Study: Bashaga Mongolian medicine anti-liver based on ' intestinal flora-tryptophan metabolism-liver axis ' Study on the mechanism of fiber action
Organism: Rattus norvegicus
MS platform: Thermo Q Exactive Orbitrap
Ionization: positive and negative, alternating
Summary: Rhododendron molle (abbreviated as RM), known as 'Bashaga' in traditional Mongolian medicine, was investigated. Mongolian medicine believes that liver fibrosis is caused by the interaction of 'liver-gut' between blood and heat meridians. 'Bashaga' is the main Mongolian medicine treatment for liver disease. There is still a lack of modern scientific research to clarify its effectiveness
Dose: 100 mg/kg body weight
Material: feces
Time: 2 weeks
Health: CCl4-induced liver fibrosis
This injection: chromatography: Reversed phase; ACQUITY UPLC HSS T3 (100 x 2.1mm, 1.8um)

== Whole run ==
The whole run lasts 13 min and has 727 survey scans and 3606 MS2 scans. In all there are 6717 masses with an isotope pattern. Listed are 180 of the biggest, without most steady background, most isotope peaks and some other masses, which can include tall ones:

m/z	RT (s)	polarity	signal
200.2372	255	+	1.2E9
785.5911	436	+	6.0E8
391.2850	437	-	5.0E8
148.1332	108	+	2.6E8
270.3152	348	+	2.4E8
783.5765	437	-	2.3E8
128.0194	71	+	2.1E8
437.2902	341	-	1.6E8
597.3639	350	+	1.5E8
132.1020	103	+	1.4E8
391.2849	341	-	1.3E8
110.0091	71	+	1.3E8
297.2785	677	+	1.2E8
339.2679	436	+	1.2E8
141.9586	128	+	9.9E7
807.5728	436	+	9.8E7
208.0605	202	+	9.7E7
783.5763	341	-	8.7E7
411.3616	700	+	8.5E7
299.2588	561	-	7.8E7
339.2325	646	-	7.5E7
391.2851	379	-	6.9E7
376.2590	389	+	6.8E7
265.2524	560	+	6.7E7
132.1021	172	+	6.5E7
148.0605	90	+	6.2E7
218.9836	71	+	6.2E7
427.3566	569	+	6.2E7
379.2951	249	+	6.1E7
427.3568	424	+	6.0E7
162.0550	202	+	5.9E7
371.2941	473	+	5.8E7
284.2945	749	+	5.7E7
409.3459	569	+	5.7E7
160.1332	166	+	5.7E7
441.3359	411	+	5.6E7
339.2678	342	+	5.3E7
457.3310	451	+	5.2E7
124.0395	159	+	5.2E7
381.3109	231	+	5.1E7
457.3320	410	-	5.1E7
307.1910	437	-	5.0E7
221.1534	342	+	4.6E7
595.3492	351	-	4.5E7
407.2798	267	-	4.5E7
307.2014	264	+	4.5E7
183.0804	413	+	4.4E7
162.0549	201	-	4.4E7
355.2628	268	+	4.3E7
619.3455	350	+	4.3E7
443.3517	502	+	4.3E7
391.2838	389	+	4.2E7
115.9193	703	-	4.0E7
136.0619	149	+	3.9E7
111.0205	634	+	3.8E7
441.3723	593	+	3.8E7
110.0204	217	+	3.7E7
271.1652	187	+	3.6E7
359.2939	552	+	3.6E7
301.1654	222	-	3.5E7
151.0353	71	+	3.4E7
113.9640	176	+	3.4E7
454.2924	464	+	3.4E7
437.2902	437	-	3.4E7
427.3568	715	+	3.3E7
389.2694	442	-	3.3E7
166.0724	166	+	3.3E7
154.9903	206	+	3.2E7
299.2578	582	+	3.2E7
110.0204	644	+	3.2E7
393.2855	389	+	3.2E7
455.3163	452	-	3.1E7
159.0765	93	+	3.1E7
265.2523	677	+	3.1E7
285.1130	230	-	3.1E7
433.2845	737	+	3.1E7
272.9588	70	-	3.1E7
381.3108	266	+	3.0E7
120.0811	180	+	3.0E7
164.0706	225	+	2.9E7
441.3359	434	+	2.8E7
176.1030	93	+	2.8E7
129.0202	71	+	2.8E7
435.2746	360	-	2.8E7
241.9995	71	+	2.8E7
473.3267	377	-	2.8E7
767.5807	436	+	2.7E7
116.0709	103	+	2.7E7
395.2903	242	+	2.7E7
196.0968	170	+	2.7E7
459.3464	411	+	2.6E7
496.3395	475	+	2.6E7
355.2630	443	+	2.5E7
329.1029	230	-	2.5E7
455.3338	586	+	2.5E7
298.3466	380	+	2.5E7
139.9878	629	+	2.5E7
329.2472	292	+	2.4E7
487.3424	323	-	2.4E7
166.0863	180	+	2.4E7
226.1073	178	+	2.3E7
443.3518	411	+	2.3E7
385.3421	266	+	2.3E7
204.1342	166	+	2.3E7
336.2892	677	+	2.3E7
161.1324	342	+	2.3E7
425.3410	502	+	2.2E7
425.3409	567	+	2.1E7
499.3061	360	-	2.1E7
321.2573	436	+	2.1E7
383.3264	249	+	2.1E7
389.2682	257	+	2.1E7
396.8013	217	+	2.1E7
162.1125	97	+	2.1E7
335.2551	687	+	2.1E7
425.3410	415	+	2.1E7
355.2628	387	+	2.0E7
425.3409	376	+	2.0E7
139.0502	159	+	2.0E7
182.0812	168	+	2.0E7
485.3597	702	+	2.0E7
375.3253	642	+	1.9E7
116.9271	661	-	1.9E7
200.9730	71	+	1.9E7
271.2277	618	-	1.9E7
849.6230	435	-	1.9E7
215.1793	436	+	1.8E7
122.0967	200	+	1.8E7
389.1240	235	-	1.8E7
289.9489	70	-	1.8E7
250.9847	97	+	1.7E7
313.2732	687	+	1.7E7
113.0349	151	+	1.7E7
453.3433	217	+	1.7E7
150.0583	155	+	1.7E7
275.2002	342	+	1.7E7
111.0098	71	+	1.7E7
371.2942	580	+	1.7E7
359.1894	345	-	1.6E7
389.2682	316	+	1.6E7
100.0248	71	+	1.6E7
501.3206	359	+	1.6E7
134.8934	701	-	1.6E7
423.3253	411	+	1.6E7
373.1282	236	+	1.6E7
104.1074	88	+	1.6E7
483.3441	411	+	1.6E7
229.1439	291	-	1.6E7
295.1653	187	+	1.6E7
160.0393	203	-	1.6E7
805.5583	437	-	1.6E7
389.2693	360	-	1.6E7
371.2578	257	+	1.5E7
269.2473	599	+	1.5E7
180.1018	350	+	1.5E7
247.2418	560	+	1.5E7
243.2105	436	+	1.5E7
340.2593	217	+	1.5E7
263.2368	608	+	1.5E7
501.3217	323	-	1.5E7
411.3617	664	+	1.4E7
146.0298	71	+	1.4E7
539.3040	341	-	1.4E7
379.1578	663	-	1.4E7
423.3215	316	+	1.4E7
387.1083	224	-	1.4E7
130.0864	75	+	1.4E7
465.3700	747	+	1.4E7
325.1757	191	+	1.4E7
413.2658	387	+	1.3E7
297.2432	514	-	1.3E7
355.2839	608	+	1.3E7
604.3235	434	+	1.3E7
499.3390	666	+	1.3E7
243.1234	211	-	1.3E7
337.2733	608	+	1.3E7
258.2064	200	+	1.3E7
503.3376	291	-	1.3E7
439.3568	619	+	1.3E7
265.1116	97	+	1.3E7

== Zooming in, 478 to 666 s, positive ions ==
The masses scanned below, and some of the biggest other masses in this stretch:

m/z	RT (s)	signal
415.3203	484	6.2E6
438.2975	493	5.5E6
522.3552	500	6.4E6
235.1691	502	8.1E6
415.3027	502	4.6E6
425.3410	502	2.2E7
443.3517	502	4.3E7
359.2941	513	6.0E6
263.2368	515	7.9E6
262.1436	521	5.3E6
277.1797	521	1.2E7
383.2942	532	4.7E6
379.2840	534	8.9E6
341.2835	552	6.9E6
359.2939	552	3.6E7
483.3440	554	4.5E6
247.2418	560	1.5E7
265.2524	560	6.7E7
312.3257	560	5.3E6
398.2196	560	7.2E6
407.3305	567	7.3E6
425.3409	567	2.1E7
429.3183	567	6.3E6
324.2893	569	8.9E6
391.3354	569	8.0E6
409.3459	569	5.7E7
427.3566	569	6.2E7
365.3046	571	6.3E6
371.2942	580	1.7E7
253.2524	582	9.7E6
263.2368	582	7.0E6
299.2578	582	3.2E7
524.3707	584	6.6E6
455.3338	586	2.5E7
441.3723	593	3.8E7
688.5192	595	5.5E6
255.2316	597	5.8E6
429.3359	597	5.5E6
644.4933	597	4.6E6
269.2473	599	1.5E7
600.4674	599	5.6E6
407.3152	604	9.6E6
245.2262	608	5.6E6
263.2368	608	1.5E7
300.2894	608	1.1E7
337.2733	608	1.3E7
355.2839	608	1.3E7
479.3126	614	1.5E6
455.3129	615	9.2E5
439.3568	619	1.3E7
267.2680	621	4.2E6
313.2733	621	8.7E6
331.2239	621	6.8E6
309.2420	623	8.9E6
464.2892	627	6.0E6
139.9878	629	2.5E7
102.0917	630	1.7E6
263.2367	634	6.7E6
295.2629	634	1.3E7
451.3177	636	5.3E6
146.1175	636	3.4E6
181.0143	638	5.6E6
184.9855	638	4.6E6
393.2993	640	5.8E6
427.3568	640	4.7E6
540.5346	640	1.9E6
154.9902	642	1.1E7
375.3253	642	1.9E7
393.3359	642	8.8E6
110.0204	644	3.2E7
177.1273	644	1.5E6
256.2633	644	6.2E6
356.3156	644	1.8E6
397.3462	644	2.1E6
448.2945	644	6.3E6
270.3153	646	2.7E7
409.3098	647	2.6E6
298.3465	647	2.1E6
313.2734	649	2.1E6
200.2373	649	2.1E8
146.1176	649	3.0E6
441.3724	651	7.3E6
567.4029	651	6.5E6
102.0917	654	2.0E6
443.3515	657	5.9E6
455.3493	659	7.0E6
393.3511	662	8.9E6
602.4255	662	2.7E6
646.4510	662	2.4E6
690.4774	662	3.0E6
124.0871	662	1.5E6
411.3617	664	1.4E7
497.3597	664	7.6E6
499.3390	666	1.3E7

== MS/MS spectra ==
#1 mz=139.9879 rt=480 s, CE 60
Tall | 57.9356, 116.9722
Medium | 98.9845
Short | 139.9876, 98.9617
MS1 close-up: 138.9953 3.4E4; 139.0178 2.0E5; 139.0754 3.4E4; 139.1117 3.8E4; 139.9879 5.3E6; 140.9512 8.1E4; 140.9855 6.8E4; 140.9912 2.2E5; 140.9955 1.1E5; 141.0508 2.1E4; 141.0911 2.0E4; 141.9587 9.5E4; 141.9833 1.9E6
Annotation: Reads as inorganic or metal-containing ion. Confidence 0.80.

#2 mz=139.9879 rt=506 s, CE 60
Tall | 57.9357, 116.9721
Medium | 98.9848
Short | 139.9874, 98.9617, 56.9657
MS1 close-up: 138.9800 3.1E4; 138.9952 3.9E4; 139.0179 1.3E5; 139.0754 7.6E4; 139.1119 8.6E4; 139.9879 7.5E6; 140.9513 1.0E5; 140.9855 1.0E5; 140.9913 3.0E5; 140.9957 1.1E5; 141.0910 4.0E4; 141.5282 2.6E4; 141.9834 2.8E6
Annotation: Reads as inorganic or metal-containing ion. Confidence 0.80.

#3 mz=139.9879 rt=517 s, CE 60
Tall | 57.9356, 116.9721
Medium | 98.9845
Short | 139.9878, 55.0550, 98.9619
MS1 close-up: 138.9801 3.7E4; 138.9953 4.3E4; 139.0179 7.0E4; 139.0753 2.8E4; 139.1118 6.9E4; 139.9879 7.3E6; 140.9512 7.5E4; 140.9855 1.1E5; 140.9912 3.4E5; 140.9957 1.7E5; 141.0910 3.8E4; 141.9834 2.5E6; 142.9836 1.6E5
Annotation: Reads as inorganic or metal-containing ion. Confidence 0.80.

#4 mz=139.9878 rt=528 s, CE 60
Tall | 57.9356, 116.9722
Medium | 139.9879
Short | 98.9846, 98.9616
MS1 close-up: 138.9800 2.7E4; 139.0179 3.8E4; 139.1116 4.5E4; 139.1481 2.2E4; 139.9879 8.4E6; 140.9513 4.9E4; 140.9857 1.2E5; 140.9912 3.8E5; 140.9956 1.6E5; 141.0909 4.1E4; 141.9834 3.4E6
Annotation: Reads as inorganic or metal-containing ion. Confidence 0.80.

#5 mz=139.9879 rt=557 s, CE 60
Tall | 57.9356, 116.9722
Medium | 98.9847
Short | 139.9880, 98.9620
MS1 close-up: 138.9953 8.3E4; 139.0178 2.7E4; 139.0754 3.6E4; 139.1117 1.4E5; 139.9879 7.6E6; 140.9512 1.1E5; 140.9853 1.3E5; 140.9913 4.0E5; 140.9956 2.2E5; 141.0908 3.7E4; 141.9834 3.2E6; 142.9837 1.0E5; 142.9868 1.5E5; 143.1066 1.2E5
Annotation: Reads as inorganic or metal-containing ion. Confidence 0.80.

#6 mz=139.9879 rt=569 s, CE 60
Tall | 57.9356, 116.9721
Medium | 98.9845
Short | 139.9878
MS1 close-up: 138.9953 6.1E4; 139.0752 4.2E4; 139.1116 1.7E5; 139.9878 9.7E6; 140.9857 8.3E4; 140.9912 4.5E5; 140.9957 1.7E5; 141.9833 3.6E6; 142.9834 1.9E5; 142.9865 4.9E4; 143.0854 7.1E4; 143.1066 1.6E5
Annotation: Reads as inorganic or metal-containing ion. Confidence 0.80.

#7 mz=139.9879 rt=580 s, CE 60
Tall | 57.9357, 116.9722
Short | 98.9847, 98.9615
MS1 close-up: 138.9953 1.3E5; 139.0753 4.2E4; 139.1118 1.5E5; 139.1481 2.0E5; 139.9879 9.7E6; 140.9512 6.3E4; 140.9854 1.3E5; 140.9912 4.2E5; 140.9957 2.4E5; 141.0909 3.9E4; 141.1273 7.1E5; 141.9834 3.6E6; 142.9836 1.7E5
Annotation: Reads as inorganic or metal-containing ion. Confidence 0.80.

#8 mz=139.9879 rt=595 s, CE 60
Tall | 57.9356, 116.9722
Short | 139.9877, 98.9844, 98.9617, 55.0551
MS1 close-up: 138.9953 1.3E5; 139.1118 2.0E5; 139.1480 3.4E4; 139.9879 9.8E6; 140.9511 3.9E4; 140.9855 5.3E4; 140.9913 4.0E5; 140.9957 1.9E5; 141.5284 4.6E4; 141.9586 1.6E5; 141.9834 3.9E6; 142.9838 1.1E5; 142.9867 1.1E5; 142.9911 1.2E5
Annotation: Reads as inorganic or metal-containing ion. Confidence 0.80.

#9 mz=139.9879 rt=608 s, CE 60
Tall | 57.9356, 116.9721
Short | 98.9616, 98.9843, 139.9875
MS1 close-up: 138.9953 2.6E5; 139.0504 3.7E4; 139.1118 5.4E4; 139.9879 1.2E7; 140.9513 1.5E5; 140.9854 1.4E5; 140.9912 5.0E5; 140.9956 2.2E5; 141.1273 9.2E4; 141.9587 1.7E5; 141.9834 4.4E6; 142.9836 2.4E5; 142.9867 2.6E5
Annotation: Reads as inorganic or metal-containing ion. Confidence 0.80.

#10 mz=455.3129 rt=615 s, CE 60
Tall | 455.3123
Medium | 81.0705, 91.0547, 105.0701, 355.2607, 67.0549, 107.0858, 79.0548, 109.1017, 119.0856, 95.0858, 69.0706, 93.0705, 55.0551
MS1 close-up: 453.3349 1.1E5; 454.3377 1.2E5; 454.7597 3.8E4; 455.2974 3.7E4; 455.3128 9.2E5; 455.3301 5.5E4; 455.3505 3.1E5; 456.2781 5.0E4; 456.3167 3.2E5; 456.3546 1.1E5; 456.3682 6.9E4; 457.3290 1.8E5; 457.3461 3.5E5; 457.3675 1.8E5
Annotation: By mass alone: 119.0856 C9H11+, 109.1017 C8H13+, 107.0858 C8H11+, 105.0701 C8H9+, 95.0858 C7H11+, 93.0705 C7H9+, 91.0547 C7H7+, 81.0705 C6H9+, 79.0548 C6H7+, 69.0706 C5H9+, 67.0549 C5H7+. Possible markers: 91.0547 (benzyl or tropylium). Formula candidates: C22H48O7P+, score 0.43; C27H44NaO4+, score 0.18.

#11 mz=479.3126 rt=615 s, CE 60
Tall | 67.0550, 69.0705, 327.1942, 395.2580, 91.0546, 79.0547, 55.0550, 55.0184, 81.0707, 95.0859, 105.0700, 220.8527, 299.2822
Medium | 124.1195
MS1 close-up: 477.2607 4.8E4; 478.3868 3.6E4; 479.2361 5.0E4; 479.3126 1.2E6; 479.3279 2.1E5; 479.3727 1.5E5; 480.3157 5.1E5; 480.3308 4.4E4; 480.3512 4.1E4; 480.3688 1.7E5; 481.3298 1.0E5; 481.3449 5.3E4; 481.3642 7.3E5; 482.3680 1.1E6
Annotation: By mass alone: 105.0700 C8H9+, 95.0859 C7H11+, 91.0546 C7H7+, 81.0707 C6H9+, 79.0547 C6H7+, 69.0705 C5H9+, 55.0184 C3H3O+. Possible markers: 91.0546 (benzyl or tropylium).

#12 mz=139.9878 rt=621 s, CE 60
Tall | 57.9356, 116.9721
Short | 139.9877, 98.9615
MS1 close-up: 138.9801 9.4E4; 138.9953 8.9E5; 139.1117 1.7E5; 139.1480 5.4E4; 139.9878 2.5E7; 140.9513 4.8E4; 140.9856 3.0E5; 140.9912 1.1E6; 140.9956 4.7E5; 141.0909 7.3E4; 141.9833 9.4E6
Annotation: Reads as inorganic or metal-containing ion. Confidence 0.80.

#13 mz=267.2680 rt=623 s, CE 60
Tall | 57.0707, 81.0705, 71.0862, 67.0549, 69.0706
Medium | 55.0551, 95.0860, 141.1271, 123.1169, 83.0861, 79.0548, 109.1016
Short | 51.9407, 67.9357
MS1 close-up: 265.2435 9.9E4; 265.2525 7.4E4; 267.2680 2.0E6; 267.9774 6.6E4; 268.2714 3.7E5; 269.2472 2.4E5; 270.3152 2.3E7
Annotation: Composition C18H35O+; not identified further. Confidence 1.00. Class: Fatty Acyls.
Peak assignments: 141.1271: C9H17O+; 123.1169: C9H15+; 109.1016: C8H13+; 95.0860: C7H11+; 83.0861: C6H11+; 81.0705: C6H9+; 79.0548: C6H7+; 71.0862: C5H11+; 69.0706: C5H9+; 67.0549: C5H7+; 57.0707: C4H9+; 55.0551: C4H7+

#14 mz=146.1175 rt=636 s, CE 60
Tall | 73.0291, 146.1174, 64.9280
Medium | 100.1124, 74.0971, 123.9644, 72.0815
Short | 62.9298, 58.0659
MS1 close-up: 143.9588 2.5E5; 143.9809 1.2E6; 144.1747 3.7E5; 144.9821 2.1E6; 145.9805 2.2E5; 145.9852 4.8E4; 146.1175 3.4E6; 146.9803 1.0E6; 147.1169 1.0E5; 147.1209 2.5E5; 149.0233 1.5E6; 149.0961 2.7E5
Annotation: Composition C7H16NO2+; not identified further. Confidence 1.00.
Peak assignments: 146.1174: C7H16NO2+ precursor; 100.1124: C6H14N+; 74.0971: C4H12N+; 73.0291: C3H5O2+; 72.0815: C4H10N+

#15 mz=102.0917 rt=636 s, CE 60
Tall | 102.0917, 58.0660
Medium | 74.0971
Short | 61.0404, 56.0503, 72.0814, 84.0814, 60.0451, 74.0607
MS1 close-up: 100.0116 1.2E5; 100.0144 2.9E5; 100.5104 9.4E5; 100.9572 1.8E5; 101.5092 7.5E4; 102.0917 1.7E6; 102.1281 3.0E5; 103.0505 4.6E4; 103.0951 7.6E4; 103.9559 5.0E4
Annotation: Composition C5H12NO+; not identified further. Confidence 1.00.
Peak assignments: 102.0917: C5H12NO+ precursor; 74.0971: C4H12N+; 58.0660: C3H8N+; 56.0503: C3H6N+

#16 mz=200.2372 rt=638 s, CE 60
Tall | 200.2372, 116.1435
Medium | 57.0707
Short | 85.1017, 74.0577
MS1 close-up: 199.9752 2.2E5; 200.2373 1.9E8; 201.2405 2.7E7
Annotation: Composition C13H30N+; not identified further. Confidence 0.99. Class: Organonitrogen compounds.
Peak assignments: 200.2372: C13H30N+ precursor; 116.1435: C7H18N+; 85.1017: C6H13+; 57.0707: C4H9+

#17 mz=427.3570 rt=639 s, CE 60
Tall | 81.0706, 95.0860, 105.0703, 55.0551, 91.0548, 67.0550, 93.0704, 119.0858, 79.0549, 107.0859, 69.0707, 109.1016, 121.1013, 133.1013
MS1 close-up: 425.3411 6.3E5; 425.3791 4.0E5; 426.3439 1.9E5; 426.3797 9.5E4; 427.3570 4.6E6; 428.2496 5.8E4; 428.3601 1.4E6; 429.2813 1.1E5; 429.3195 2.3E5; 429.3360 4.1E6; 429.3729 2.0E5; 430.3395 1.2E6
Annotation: Composition C29H47O2+; not identified further. Confidence 0.99. Class: Prenol lipids.
Peak assignments: 133.1013: C10H13+; 121.1013: C9H13+; 119.0858: C9H11+; 109.1016: C8H13+; 107.0859: C8H11+; 105.0703: C8H9+; 95.0860: C7H11+; 93.0704: C7H9+; 91.0548: C7H7+; 81.0706: C6H9+; 79.0549: C6H7+; 69.0707: C5H9+; 67.0550: C5H7+; 55.0551: C4H7+

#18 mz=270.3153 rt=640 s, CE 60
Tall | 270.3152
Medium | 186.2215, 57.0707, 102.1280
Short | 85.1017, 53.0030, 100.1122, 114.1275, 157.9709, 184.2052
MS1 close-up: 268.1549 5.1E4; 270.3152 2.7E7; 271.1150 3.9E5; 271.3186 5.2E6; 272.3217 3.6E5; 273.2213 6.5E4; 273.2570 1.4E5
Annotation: Composition C18H40N+; not identified further. Confidence 1.00. Class: Organonitrogen compounds.
Peak assignments: 270.3152: C18H40N+ precursor; 186.2215: C12H28N+; 114.1275: C7H16N+; 102.1280: C6H16N+; 100.1122: C6H14N+; 85.1017: C6H13+; 57.0707: C4H9+

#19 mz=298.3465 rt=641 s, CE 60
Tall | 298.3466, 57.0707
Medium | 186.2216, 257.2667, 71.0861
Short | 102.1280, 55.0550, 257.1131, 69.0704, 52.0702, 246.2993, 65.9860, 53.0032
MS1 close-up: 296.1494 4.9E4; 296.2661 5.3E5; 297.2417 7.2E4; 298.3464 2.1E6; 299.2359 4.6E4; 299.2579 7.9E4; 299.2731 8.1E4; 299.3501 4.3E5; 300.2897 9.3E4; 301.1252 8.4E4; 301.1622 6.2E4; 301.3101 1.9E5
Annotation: Composition C20H44N+; not identified further. Confidence 1.00. Class: Organonitrogen compounds.
Peak assignments: 298.3466: C20H44N+ precursor; 186.2216: C12H28N+; 102.1280: C6H16N+; 71.0861: C5H11+; 69.0704: C5H9+; 57.0707: C4H9+; 55.0550: C4H7+

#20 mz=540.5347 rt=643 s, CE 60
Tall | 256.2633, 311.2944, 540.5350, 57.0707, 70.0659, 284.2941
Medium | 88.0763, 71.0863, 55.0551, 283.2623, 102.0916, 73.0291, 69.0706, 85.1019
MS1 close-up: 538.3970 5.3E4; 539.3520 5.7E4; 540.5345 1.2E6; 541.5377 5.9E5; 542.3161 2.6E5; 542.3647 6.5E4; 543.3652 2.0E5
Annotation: Composition C34H70NO3+; not identified further.

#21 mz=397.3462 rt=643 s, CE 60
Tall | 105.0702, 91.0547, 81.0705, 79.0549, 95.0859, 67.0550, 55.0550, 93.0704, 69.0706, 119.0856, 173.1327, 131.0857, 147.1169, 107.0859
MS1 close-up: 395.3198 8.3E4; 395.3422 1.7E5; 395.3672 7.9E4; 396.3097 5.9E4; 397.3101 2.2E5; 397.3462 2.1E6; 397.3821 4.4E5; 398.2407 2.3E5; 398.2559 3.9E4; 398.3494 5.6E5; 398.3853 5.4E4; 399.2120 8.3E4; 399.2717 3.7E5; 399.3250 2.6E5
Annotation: Level 2: ergocalciferol | C28H44O | [M+H]+ | C=C1CCC(O)CC1=CC=C1CCCC2(C)C1CCC2C(C)C=CC(C)C(C)C. Compound class: Steroids and steroid derivatives.
Peak assignments: 173.1327: C13H17+; 147.1169: C11H15+; 131.0857: C10H11+; 119.0856: C9H11+; 107.0859: C8H11+; 105.0702: C8H9+; 95.0859: C7H11+; 93.0704: C7H9+; 91.0547: C7H7+; 81.0705: C6H9+; 79.0549: C6H7+; 69.0706: C5H9+; 67.0550: C5H7+; 55.0550: C4H7+

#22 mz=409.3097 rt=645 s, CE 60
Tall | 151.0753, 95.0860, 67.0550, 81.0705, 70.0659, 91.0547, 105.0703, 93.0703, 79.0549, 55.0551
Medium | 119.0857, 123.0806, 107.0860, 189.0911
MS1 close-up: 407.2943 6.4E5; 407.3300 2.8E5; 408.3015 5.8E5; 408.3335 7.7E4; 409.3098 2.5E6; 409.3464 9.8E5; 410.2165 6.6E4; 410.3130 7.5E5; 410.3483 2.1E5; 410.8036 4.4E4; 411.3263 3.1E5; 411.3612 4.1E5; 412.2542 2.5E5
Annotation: By mass alone: 123.0806 C8H11O+, 119.0857 C9H11+, 107.0860 C8H11+, 105.0703 C8H9+, 95.0860 C7H11+, 93.0703 C7H9+, 91.0547 C7H7+, 81.0705 C6H9+, 79.0549 C6H7+, 70.0659 C4H8N+, 67.0550 C5H7+. Possible markers: 91.0547 (benzyl or tropylium), 70.0659 (proline immonium).

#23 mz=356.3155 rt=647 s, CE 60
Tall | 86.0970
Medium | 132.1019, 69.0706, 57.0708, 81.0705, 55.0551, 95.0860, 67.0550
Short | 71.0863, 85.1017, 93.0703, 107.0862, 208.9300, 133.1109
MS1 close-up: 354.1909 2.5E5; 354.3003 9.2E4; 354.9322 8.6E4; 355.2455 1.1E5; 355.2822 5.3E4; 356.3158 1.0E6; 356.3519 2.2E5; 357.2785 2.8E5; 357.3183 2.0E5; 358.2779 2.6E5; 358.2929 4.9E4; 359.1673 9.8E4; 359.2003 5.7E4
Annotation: Ion C21H42NO3+, likely [M+H]+ of C21H41NO3; structure open. Confidence 0.97. Class: Carboxylic acids and derivatives.
Chance of each structure for C21H41NO3 [M+H]+: 4-methyl-2-(pentadecanoylamino)pentanoic acid, CCCCCCCCCCCCCCC(=O)NC(CC(C)C)C(=O)O (in silico), p=0.09; 3-methyl-2-(pentadecanoylamino)pentanoic acid, CCCCCCCCCCCCCCC(=O)NC(C(=O)O)C(C)CC, p=0.05; none of these, p=0.86
Peak assignments: 132.1019: C6H14NO2+; 95.0860: C7H11+; 86.0970: C5H12N+; 81.0705: C6H9+; 71.0863: C5H11+; 69.0706: C5H9+; 67.0550: C5H7+; 57.0708: C4H9+; 55.0551: C4H7+

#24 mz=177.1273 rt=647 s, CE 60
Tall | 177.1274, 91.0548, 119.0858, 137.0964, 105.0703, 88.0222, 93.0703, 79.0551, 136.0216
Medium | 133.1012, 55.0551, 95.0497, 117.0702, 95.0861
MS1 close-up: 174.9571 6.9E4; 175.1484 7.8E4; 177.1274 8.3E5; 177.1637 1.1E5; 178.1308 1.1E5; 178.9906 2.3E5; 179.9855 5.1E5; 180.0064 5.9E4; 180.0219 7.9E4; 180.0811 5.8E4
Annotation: Composition C12H17O+; not identified further. Confidence 0.98.
Peak assignments: 177.1274: C12H17O+ precursor; 137.0964: C9H13O+; 133.1012: C10H13+; 119.0858: C9H11+; 117.0702: C9H9+; 105.0703: C8H9+; 95.0861: C7H11+; 95.0497: C6H7O+; 93.0703: C7H9+; 91.0548: C7H7+; 79.0551: C6H7+; 55.0551: C4H7+

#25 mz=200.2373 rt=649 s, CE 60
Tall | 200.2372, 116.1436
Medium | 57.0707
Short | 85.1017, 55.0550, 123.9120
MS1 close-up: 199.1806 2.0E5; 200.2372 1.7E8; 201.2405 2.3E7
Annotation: Composition C13H30N+; not identified further. Confidence 1.00. Class: Organonitrogen compounds.
Peak assignments: 200.2372: C13H30N+ precursor; 116.1436: C7H18N+; 85.1017: C6H13+; 57.0707: C4H9+

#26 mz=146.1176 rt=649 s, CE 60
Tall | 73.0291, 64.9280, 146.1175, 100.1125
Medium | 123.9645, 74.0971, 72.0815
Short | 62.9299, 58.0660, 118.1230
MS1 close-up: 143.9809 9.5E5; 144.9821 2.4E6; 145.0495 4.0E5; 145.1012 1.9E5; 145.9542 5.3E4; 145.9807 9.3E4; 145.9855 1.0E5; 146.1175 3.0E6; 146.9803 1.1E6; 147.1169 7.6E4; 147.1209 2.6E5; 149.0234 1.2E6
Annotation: Composition C7H16NO2+; not identified further. Confidence 1.00.
Peak assignments: 146.1175: C7H16NO2+ precursor; 100.1125: C6H14N+; 74.0971: C4H12N+; 73.0291: C3H5O2+; 72.0815: C4H10N+

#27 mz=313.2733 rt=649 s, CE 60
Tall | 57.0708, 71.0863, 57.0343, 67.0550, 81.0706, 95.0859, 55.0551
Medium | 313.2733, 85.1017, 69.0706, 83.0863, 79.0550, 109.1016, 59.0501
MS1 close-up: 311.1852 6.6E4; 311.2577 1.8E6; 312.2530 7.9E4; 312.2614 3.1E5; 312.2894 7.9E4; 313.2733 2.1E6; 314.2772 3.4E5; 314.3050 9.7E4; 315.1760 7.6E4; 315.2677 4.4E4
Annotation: Lipid MG 16:0 (C19H38O4, [M+H-H2O]+); chains and positions are not fixed. Confidence 0.90.
Peak assignments: 313.2733: C19H37O3+ precursor; 109.1016: C8H13+; 95.0859: C7H11+; 85.1017: C6H13+; 83.0863: C6H11+; 81.0706: C6H9+; 79.0550: C6H7+; 71.0863: C5H11+; 69.0706: C5H9+; 67.0550: C5H7+; 59.0501: C3H7O+; 57.0708: C4H9+; 57.0343: C3H5O+; 55.0551: C4H7+

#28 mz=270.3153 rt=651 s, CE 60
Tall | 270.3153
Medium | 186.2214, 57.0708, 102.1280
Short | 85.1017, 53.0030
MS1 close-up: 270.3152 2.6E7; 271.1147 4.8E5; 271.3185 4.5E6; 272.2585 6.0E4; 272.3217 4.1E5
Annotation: Composition C18H40N+; not identified further. Confidence 1.00. Class: Organonitrogen compounds.
Peak assignments: 270.3153: C18H40N+ precursor; 186.2214: C12H28N+; 102.1280: C6H16N+; 85.1017: C6H13+; 57.0708: C4H9+

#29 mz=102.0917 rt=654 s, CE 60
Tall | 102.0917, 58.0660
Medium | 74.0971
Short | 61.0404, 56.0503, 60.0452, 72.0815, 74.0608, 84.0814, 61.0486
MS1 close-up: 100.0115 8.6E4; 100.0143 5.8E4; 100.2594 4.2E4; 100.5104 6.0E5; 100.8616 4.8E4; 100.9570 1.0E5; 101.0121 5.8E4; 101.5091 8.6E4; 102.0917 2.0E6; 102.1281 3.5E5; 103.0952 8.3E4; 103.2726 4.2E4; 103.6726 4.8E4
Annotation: Composition C5H12NO+; not identified further. Confidence 1.00.
Peak assignments: 102.0917: C5H12NO+ precursor; 74.0971: C4H12N+; 58.0660: C3H8N+; 56.0503: C3H6N+

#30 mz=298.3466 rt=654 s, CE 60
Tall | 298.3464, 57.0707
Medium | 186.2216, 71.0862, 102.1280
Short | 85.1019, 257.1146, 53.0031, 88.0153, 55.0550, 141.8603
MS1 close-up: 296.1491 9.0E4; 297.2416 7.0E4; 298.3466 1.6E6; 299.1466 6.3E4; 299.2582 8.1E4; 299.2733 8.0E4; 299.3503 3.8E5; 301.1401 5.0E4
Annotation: Composition C20H44N+; not identified further. Confidence 1.00. Class: Organonitrogen compounds.
Peak assignments: 298.3464: C20H44N+ precursor; 186.2216: C12H28N+; 102.1280: C6H16N+; 85.1019: C6H13+; 71.0862: C5H11+; 57.0707: C4H9+; 55.0550: C4H7+

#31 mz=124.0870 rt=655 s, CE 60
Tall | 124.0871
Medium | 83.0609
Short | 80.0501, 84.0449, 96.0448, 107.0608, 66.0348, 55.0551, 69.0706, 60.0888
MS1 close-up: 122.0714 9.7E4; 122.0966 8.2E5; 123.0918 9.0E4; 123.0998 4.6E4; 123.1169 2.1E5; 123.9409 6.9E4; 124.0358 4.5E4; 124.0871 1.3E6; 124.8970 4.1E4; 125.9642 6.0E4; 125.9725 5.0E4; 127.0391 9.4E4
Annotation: Composition C6H10N3+; not identified further. Confidence 1.00. Class: Diazines.
Peak assignments: 124.0871: C6H10N3+ precursor; 107.0608: C6H7N2+; 83.0609: C4H7N2+; 80.0501: C5H6N+; 66.0348: C4H4N+; 55.0551: C4H7+

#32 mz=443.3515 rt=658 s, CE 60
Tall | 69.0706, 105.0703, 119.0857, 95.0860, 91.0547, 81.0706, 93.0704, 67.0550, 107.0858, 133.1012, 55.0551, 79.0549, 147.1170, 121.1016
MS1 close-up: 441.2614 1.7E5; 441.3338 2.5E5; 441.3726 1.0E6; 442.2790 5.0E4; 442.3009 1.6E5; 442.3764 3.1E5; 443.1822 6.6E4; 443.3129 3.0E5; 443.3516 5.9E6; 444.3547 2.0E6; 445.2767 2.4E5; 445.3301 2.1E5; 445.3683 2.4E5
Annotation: Composition C29H47O3+; not identified further. Confidence 1.00.
Peak assignments: 147.1170: C11H15+; 133.1012: C10H13+; 121.1016: C9H13+; 119.0857: C9H11+; 107.0858: C8H11+; 105.0703: C8H9+; 95.0860: C7H11+; 93.0704: C7H9+; 91.0547: C7H7+; 81.0706: C6H9+; 79.0549: C6H7+; 69.0706: C5H9+; 67.0550: C5H7+; 55.0551: C4H7+

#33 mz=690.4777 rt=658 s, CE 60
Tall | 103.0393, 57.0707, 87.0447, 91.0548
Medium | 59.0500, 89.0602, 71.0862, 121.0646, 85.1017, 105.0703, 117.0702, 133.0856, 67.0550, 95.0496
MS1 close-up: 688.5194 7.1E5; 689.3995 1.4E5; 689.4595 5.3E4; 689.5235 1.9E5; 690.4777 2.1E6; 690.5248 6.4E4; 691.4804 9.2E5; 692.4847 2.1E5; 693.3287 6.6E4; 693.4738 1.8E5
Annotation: Ion C36H68NO11+, likely [M+NH4]+ of C36H64O11; structure open. Confidence 0.92. Class: Phenol ethers.
Chance of each structure for C36H64O11 [M+NH4]+: CCCCCCCCCCCCc1ccc(OCCOCCOCCOCCOCCOCCOCCOCCOCC(=O)O)cc1 (in silico), p=0.22; none of these, p=0.78
Peak assignments: 133.0856: C6H13O3+; 121.0646: C8H9O+; 117.0702: C9H9+; 105.0703: C8H9+; 103.0393: C4H7O3+; 95.0496: C6H7O+; 91.0548: C7H7+; 89.0602: C4H9O2+; 87.0447: C4H7O2+; 85.1017: C6H13+; 71.0862: C5H11+; 67.0550: C5H7+; 59.0500: C3H7O+; 57.0707: C4H9+

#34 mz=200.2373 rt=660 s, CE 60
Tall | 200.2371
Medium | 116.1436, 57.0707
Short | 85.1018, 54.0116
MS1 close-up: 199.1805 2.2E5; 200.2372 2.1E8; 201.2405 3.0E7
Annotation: Composition C13H30N+; not identified further. Confidence 0.99. Class: Organonitrogen compounds.
Peak assignments: 200.2371: C13H30N+ precursor; 116.1436: C7H18N+; 85.1018: C6H13+; 57.0707: C4H9+

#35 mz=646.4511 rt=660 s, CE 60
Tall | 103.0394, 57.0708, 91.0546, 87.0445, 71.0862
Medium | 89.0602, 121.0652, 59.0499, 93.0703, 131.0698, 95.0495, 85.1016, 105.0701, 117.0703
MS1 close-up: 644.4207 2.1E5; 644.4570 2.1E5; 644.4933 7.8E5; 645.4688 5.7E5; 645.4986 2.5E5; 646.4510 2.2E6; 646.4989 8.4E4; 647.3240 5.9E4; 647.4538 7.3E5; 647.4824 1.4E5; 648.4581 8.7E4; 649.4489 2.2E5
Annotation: Ion C34H64NO10+, likely [M+NH4]+ of C34H60O10; structure open. Confidence 0.93.
Chance of each structure for C34H60O10 [M+NH4]+: CCCCCCCCCCCCc1ccc(OCCOCCOCCOCCOCCOCCOCCOCC(=O)O)cc1 (in silico), p=0.20; none of these, p=0.80
Peak assignments: 131.0698: C6H11O3+; 121.0652: C8H9O+; 117.0703: C9H9+; 105.0701: C8H9+; 103.0394: C4H7O3+; 95.0495: C6H7O+; 93.0703: C7H9+; 91.0546: C7H7+; 87.0445: C4H7O2+; 85.1016: C6H13+; 71.0862: C5H11+; 59.0499: C3H7O+; 57.0708: C4H9+

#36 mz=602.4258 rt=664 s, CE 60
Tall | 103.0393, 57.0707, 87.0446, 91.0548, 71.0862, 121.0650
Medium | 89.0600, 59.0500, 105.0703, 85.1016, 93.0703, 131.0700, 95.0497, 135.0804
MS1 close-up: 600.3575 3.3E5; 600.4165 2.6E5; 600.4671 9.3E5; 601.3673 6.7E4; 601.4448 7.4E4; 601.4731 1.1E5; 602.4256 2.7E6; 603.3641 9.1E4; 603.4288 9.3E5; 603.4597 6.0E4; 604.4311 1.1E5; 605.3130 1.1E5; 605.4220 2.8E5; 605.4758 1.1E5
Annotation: Ion C32H60NO9+, likely [M+NH4]+ of C32H56O9; structure open. Confidence 0.95. Class: Phenol ethers.
Chance of each structure for C32H56O9 [M+NH4]+: CCCCCCCCCCCCc1ccc(OCCOCCOCCOCCOCCOCCOCC(=O)O)cc1 (in silico), p=0.19; CCCCCCCCCCc1ccc(OCCOCCOCCOCCOCCOCCOCCC(=O)OC)cc1 (in silico), p=0.03; none of these, p=0.78
Peak assignments: 135.0804: C9H11O+; 131.0700: C6H11O3+; 121.0650: C8H9O+; 105.0703: C8H9+; 103.0393: C4H7O3+; 95.0497: C6H7O+; 93.0703: C7H9+; 91.0548: C7H7+; 87.0446: C4H7O2+; 85.1016: C6H13+; 71.0862: C5H11+; 59.0500: C3H7O+; 57.0707: C4H9+

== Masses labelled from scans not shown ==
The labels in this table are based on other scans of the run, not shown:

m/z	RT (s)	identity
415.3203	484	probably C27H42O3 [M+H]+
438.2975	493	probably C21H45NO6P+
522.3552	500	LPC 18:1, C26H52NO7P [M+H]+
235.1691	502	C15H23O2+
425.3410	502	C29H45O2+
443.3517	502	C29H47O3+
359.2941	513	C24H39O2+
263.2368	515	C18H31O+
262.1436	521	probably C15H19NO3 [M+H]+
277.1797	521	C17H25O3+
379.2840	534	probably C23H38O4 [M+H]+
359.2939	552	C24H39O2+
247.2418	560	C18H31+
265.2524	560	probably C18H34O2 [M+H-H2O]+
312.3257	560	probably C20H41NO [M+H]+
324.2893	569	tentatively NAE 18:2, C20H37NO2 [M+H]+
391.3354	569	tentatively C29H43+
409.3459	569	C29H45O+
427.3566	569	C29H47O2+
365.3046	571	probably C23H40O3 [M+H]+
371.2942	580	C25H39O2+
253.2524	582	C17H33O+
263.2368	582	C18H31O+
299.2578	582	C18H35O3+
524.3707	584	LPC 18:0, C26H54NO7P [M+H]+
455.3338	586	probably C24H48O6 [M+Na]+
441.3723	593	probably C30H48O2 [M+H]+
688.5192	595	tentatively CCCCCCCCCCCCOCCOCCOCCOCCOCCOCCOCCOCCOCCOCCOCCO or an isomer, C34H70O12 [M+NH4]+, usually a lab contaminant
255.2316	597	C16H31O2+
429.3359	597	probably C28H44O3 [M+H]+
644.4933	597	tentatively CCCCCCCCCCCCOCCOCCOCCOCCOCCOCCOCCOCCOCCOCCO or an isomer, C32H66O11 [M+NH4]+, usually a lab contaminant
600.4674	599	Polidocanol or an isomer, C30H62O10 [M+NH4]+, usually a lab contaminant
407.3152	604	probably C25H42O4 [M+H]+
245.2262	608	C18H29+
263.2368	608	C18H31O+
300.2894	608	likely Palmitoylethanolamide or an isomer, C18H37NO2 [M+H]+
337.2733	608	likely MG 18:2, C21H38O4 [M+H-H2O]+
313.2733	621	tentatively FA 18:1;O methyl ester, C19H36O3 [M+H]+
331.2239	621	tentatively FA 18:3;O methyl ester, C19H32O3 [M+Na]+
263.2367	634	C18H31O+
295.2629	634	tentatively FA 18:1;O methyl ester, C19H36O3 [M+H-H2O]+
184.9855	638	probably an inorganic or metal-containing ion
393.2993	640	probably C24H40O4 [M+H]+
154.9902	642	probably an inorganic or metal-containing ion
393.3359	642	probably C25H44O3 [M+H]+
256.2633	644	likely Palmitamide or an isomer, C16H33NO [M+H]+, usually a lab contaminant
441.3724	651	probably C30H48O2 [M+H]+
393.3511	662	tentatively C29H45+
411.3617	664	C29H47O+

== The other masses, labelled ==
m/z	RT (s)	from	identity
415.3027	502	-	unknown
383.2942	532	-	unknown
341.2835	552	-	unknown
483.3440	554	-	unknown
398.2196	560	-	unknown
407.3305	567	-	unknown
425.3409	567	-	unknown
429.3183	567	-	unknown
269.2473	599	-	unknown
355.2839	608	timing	probably [M+H]+ of the molecule that gives 337.2733 (likely MG 18:2)
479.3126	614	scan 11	unknown
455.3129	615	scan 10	unknown
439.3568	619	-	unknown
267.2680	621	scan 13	C18H35O+
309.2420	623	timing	probably [M+H]+ of the molecule that gives 331.2239 (tentatively FA 18:3;O methyl ester)
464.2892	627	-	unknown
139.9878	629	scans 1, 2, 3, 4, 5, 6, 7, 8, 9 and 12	probably an inorganic or metal-containing ion
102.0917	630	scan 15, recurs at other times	C5H12NO+ (perhaps background, or a peak's tail)
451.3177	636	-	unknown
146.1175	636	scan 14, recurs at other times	C7H16NO2+ (perhaps background, or a peak's tail)
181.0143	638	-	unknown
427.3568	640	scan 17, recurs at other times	C29H47O2+ (perhaps background, or a peak's tail)
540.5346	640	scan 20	probably C34H70NO3+
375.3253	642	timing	probably [M+H-H2O]+ of the molecule that gives 393.3359 (C25H44O3)
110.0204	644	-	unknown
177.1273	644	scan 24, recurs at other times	C12H17O+ (perhaps background, or a peak's tail)
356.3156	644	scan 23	probably C21H41NO3 [M+H]+
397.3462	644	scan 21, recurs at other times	putatively ergocalciferol, C28H44O [M+H]+ (perhaps background, or a peak's tail)
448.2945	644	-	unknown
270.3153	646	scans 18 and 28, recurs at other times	C18H40N+ (perhaps background, or a peak's tail)
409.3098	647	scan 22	unknown
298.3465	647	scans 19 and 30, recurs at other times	C20H44N+ (perhaps background, or a peak's tail)
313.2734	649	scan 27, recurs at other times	MG 16:0, C19H38O4 [M+H-H2O]+ (perhaps background, or a peak's tail)
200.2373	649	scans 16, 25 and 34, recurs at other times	C13H30N+ (perhaps background, or a peak's tail)
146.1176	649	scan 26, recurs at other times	C7H16NO2+ (perhaps background, or a peak's tail)
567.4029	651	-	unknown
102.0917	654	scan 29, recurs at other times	C5H12NO+ (perhaps background, or a peak's tail)
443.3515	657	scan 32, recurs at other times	C29H47O3+ (perhaps background, or a peak's tail)
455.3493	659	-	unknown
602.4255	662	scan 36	probably C32H56O9 [M+NH4]+
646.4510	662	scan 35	probably C34H60O10 [M+NH4]+
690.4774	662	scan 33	probably C36H64O11 [M+NH4]+
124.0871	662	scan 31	C6H10N3+
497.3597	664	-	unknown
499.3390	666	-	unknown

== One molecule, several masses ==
- At 608 s, 2 masses probably come from one molecule, likely MG 18:2 (C21H38O4): 337.2733 [M+H-H2O]+ and 355.2839 [M+H]+.
- At 621 s, 2 masses probably come from one molecule, tentatively FA 18:3;O methyl ester (C19H32O3): 331.2239 [M+Na]+ and 309.2420 [M+H]+.
- At 642 s, 2 masses probably come from one molecule, C25H44O3: 393.3359 [M+H]+ and 375.3253 [M+H-H2O]+.